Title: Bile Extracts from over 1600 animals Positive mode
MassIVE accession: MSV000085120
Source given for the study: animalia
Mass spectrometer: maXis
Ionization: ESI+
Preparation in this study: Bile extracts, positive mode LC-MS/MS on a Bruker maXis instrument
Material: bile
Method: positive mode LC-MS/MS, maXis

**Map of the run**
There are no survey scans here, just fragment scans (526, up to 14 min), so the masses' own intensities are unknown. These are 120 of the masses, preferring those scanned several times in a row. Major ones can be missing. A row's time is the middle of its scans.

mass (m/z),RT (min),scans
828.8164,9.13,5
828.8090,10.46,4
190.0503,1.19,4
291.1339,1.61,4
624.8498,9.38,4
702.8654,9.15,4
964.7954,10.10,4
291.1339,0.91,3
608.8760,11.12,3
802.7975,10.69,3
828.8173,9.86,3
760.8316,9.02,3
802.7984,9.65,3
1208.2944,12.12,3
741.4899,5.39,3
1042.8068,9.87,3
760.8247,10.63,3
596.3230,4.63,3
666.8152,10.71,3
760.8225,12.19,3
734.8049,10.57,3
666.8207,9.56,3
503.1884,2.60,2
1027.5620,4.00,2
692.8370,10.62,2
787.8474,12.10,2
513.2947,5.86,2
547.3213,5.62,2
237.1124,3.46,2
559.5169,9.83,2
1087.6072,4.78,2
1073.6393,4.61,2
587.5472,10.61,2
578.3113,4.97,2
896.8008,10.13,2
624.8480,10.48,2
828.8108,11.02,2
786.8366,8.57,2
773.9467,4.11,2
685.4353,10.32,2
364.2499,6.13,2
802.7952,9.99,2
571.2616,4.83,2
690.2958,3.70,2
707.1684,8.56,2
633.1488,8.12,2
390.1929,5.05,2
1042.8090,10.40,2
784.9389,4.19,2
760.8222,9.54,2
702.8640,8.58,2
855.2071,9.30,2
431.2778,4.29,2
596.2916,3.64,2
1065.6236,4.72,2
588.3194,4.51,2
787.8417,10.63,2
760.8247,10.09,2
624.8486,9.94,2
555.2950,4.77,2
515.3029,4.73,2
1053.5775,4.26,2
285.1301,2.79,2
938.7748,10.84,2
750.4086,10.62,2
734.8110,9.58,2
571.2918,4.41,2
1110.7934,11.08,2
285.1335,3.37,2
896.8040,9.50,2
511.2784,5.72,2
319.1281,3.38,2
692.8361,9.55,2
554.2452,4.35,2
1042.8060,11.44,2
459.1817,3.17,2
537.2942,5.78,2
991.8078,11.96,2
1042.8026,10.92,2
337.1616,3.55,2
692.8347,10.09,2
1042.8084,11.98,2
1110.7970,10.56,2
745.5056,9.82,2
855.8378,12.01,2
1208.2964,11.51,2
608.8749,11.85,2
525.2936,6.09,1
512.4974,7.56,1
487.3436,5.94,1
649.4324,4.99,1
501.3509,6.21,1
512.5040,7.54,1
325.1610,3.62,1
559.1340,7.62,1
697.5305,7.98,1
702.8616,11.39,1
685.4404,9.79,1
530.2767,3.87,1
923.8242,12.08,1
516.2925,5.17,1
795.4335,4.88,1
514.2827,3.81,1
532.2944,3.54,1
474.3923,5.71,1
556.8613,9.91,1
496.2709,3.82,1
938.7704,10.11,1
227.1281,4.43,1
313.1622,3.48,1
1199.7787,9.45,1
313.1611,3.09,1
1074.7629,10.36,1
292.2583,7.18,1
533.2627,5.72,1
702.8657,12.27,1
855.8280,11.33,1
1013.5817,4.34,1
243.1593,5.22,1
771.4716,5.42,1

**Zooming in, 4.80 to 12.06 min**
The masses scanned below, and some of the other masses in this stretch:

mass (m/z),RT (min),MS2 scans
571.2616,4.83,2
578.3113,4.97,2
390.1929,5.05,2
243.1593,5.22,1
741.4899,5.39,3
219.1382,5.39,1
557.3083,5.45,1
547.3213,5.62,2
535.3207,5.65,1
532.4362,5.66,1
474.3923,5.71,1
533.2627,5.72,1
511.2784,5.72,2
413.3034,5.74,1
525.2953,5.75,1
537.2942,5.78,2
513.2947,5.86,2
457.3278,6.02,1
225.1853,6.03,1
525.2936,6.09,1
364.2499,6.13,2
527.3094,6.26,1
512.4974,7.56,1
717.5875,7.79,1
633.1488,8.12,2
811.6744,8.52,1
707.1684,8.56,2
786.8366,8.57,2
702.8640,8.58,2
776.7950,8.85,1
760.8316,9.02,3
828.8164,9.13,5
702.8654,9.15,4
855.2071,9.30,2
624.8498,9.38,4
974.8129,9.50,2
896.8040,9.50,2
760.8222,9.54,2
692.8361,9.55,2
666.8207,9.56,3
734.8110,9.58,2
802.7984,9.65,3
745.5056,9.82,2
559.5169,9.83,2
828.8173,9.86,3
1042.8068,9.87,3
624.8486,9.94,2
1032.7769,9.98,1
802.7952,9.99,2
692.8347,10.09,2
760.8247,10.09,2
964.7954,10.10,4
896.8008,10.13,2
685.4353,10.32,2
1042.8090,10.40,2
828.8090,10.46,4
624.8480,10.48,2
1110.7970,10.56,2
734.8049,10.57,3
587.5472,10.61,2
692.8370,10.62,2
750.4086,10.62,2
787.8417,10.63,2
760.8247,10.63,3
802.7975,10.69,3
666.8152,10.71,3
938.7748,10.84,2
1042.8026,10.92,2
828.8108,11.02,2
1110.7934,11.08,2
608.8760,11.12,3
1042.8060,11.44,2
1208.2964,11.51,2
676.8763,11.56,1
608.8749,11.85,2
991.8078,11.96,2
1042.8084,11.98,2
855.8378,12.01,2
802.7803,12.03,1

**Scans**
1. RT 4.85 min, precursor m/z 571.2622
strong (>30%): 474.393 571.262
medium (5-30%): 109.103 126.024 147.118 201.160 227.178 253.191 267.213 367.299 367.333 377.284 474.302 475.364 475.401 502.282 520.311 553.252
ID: Mass differences fit H2O to 553.252. Formula: undetermined. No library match.

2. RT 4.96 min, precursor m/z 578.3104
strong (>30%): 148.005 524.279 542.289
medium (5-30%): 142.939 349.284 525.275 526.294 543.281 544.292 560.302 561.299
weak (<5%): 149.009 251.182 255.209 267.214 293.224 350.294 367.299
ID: Ion formula C29H49NNaO7S+; adduct and structure open.
Peak formulas, by exact mass: 560.302 C29H47NNaO6S+; 267.214 C17H31S+

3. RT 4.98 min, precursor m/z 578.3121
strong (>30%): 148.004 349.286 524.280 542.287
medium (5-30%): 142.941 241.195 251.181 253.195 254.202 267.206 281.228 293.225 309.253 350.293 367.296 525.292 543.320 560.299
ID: Likely formula C29H49NO7S ([M+Na]+, ion C29H49NNaO7S+). A better scan would help confirm this.
Peak formulas, by exact mass: 560.299 C29H47NNaO6S+; 525.292 C28H45O7S+; 241.195 C18H25+; 142.941 C2NaO4S+

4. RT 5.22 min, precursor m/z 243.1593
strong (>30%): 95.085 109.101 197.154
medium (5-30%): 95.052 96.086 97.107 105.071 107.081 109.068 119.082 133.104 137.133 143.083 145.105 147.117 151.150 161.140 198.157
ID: Ion formula probably C13H23O4+.
Peak formulas, by exact mass: 197.154 C12H21O2+; 147.117 C11H15+; 137.133 C10H17+; 109.101 C8H13+; 105.071 C8H9+; 95.085 C7H11+

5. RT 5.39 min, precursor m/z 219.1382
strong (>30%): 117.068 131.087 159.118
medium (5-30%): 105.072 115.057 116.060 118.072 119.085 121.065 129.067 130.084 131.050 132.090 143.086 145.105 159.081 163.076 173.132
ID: Mass differences fit CH2O2 to 173.132, C4H8 to 163.076, C2H4O2 to 159.118. Fragments with one fitting formula: 173.132 C13H17+, 143.086 C11H11+. Formula: undetermined. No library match.

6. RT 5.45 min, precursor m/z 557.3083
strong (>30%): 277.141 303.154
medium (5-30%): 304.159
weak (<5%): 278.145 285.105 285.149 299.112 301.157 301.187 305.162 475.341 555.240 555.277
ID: Ion formula probably C29H49O8S+. This ion alone may not settle the call. Some main peaks are unassigned, so the spectrum may be mixed.

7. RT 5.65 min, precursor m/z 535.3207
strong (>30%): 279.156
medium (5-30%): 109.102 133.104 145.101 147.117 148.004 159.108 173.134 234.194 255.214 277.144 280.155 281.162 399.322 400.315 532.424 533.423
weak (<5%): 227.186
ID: Fragments with one fitting formula: 147.117 C11H15+, 145.101 C11H13+, 109.102 C8H13+. Formula: undetermined. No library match.

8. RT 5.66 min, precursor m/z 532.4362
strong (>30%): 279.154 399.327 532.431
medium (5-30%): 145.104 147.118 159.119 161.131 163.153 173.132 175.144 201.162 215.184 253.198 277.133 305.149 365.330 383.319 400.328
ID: Ion formula probably C33H58NO4+.

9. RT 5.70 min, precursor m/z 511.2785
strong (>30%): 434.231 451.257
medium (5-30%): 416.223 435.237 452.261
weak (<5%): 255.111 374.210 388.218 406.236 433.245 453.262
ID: Ion formula probably C29H44NaO4S+. This ion alone may not settle the call. Some main peaks are unassigned, so the spectrum may be mixed.

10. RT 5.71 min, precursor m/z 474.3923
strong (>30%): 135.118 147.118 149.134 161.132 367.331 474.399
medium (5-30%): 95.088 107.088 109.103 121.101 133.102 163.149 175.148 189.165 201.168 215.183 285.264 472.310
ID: Ion formula C30H52NO3+; adduct and structure open.

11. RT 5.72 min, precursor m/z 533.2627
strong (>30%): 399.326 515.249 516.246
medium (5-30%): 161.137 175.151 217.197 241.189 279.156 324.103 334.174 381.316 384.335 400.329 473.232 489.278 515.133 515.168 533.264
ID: Ion formula probably C28H46KO5S+. This ion alone may not settle the call.

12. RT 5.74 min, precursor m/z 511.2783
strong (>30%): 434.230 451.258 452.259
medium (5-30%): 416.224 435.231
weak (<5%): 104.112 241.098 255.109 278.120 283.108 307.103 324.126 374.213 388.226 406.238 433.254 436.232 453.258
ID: Ion formula probably C27H45KNaO5+. This ion alone may not settle the call.
Peak formulas, by exact mass: 451.258 C25H41KNaO3+; 433.254 C27H38KO2+

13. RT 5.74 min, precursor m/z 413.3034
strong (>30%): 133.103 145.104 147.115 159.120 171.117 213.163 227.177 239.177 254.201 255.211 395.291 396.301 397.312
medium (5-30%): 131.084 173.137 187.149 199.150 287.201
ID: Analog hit: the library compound | CC(CCCC(CO)C(=O)O)C1CCC2C3C(O)CC4CC(O)CCC4(C)C3CC(O)C12C | [M+H-2H2O]+ | delta -18.0106 | -H2O. (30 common, 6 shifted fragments) That gives C27H41O3+. The scaffold is a hypothesis.
Peak formulas, by exact mass: 395.291 C27H39O2+; 287.201 C19H27O2+; 255.211 C19H27+; 239.177 C18H23+; 213.163 C16H21+; 199.150 C15H19+; 187.149 C14H19+; 171.117 C13H15+; 147.115 C11H15+; 131.084 C10H11+

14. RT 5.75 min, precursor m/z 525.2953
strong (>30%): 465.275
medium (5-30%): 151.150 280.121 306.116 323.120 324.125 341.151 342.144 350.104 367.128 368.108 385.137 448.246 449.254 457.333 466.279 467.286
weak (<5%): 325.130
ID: Ion formula C26H47NaO7P+; adduct and structure open. This ion alone may not settle the call.
Peak formulas, by exact mass: 467.286 C24H45NaO5P+; 385.137 C16H27NaO7P+; 367.128 C16H25NaO6P+; 323.120 C11H25NaO7P+

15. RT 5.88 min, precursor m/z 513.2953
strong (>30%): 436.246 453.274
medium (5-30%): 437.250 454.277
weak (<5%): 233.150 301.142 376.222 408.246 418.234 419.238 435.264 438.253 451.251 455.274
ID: Ion formula probably C29H46KO5+. This ion alone may not settle the call.
Peak formulas, by exact mass: 453.274 C27H42KO3+

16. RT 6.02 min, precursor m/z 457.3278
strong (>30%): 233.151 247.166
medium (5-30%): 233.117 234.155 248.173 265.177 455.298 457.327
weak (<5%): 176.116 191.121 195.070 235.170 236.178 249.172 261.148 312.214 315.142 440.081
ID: Ion formula C29H45O4+; adduct and structure open. A better scan would help confirm this. Some main peaks are unassigned, so the spectrum may be mixed.

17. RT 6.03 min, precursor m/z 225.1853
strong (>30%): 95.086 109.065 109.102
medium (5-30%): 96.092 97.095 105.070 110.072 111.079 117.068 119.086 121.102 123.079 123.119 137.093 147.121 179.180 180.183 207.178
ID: Ion formula probably C14H25O2+.
Peak formulas, by exact mass: 179.180 C13H23+; 123.079 C8H11O+; 121.102 C9H13+; 119.086 C9H11+; 111.079 C7H11O+; 109.102 C8H13+; 109.065 C7H9O+; 105.070 C8H9+; 95.086 C7H11+

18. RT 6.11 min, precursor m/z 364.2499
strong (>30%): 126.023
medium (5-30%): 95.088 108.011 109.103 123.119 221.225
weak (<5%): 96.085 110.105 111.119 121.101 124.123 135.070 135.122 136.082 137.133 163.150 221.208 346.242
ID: Tentatively Tau-C16:0, CCCCCCCCCCCCCCCC(=O)NCCS(=O)(=O)O or a related isomer (C18H37NO4S, [M+H]+).
Peak formulas, by exact mass: 221.225 C16H29+; 126.023 C2H8NO3S+; 121.101 C9H13+; 108.011 C2H6NO2S+

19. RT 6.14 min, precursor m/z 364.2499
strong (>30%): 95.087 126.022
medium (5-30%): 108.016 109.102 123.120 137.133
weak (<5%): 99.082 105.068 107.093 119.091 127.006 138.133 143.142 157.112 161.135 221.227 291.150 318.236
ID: Tentatively Tau-C16:0, CCCCCCCCCCCCCCCC(=O)NCCS(=O)(=O)O or a related isomer (C18H37NO4S, [M+H]+).
Peak formulas, by exact mass: 137.133 C10H17+; 126.022 C2H8NO3S+; 109.102 C8H13+; 99.082 C6H11O+

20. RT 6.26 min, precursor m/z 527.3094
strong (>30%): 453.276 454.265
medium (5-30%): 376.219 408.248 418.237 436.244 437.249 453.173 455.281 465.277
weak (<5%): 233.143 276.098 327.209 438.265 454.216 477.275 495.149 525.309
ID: Ion formula probably C26H49NaO7P+. This ion alone may not settle the call.

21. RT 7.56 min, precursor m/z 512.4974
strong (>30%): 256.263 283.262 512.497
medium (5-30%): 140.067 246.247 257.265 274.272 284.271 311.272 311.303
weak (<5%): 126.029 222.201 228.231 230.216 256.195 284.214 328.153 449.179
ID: Ion formula C32H66NO3+; adduct and structure open.
Peak formulas, by exact mass: 512.497 C32H66NO3+ precursor; 283.262 C18H35O2+; 274.272 C16H36NO2+; 256.263 C16H34NO+; 228.231 C14H30NO+

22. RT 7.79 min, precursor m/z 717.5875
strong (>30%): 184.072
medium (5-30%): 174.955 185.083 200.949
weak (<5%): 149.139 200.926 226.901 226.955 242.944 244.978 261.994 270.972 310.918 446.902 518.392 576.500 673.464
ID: Lipid: SM 35:1;O2 (C40H81N2O6P, [M+H]+).
Peak formulas, by exact mass: 184.072 C5H15NO4P+

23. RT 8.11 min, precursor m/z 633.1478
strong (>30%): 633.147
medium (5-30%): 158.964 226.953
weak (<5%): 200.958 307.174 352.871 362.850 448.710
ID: Reads as siloxane background ion. A better scan would help confirm this.

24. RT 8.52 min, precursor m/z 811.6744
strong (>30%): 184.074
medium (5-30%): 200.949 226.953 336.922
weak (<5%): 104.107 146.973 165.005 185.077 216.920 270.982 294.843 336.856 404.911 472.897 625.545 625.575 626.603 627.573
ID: Likely formula C47H91N2O6P ([M+H]+, ion C47H92N2O6P+). A better scan would help confirm this.

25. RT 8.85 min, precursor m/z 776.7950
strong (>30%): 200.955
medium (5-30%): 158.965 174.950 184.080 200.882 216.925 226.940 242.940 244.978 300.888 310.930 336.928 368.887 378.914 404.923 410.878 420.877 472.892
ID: Ion formula C50H102N3O2+; adduct and structure open. This ion alone may not settle the call. Some main peaks are unassigned, so the spectrum may be mixed.

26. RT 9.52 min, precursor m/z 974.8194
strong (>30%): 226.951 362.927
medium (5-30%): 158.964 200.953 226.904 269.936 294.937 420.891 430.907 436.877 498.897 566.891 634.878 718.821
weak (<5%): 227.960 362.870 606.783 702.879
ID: Ion formula probably C63H108NO6+. A better scan would help confirm this. Some main peaks are unassigned, so the spectrum may be mixed.

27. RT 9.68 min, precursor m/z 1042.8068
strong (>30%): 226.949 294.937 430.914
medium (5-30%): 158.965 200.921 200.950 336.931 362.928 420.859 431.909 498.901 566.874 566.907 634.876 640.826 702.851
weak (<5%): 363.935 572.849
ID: Reads as salt cluster ion.

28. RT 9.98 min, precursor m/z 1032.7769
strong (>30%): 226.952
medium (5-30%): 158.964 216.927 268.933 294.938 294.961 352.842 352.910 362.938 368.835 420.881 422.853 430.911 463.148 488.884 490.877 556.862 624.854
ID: Reads as salt cluster ion (C14O14ClF21Na9+). A better scan would help confirm this.

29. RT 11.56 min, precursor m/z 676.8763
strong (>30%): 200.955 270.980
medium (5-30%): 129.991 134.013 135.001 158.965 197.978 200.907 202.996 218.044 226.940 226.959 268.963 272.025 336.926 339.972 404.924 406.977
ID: Reads as inorganic or metal-containing ion.

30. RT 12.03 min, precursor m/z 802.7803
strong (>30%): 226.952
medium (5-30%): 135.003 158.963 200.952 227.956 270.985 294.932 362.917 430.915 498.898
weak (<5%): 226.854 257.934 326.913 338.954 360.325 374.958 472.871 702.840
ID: Reads as salt cluster ion (C9H13O20Cl2Na11K+).

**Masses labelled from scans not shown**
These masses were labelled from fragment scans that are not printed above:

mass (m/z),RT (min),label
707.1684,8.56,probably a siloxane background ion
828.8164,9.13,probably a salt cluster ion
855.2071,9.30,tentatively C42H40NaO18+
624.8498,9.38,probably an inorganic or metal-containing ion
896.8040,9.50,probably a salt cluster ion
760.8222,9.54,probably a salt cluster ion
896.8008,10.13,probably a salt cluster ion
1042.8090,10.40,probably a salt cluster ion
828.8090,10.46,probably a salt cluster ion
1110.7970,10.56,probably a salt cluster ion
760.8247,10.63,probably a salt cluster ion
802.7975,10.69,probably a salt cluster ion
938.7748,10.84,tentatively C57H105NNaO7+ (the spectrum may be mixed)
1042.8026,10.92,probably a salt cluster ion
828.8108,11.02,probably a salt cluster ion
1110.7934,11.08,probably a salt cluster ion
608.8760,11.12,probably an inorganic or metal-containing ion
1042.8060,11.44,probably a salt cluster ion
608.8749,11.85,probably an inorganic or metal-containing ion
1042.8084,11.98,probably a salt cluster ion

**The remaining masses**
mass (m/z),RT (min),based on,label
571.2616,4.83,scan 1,unknown
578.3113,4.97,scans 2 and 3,probably C29H49NO7S [M+Na]+
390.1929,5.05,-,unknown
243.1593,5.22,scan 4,tentatively C13H23O4+
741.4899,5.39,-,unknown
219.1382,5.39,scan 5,unknown
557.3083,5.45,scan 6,tentatively C29H49O8S+ (the spectrum may be mixed)
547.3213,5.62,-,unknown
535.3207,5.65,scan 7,unknown
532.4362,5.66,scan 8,tentatively C33H58NO4+
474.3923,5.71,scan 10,probably C30H52NO3+
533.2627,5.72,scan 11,tentatively C28H46KO5S+
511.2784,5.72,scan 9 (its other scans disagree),tentatively C29H44NaO4S+ (the spectrum may be mixed)
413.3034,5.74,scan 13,C27H41O3+
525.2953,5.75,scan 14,probably C26H47NaO7P+
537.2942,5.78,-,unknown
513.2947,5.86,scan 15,tentatively C29H46KO5+
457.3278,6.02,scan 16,probably C29H45O4+ (the spectrum may be mixed)
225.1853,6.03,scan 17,tentatively C14H25O2+
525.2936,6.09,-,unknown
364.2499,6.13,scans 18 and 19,"tentatively Tau-C16:0 or an isomer, C18H37NO4S [M+H]+"
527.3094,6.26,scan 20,tentatively C26H49NaO7P+
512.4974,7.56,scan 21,C32H66NO3+
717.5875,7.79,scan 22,"SM 35:1;O2, C40H81N2O6P [M+H]+"
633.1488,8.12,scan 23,probably a siloxane background ion
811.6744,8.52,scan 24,probably C47H91N2O6P [M+H]+
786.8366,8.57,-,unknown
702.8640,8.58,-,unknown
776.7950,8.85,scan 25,probably C50H102N3O2+ (the spectrum may be mixed)
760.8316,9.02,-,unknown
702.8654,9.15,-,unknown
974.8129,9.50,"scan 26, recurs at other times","tentatively C63H108NO6+ (the spectrum may be mixed) (perhaps background, or a peak's tail)"
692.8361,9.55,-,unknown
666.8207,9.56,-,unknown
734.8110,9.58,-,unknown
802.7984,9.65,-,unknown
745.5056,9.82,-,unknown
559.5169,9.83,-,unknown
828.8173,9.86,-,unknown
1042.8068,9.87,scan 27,probably a salt cluster ion
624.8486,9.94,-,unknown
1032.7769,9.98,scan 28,probably a salt cluster ion
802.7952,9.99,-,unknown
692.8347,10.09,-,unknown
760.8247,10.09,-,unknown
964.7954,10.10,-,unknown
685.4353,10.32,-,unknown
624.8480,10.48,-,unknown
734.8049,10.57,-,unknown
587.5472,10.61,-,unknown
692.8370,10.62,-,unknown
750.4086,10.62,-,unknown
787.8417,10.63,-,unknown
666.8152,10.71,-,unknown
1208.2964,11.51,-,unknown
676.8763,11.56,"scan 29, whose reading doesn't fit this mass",unknown
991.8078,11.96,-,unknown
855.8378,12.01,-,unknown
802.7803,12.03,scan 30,probably a salt cluster ion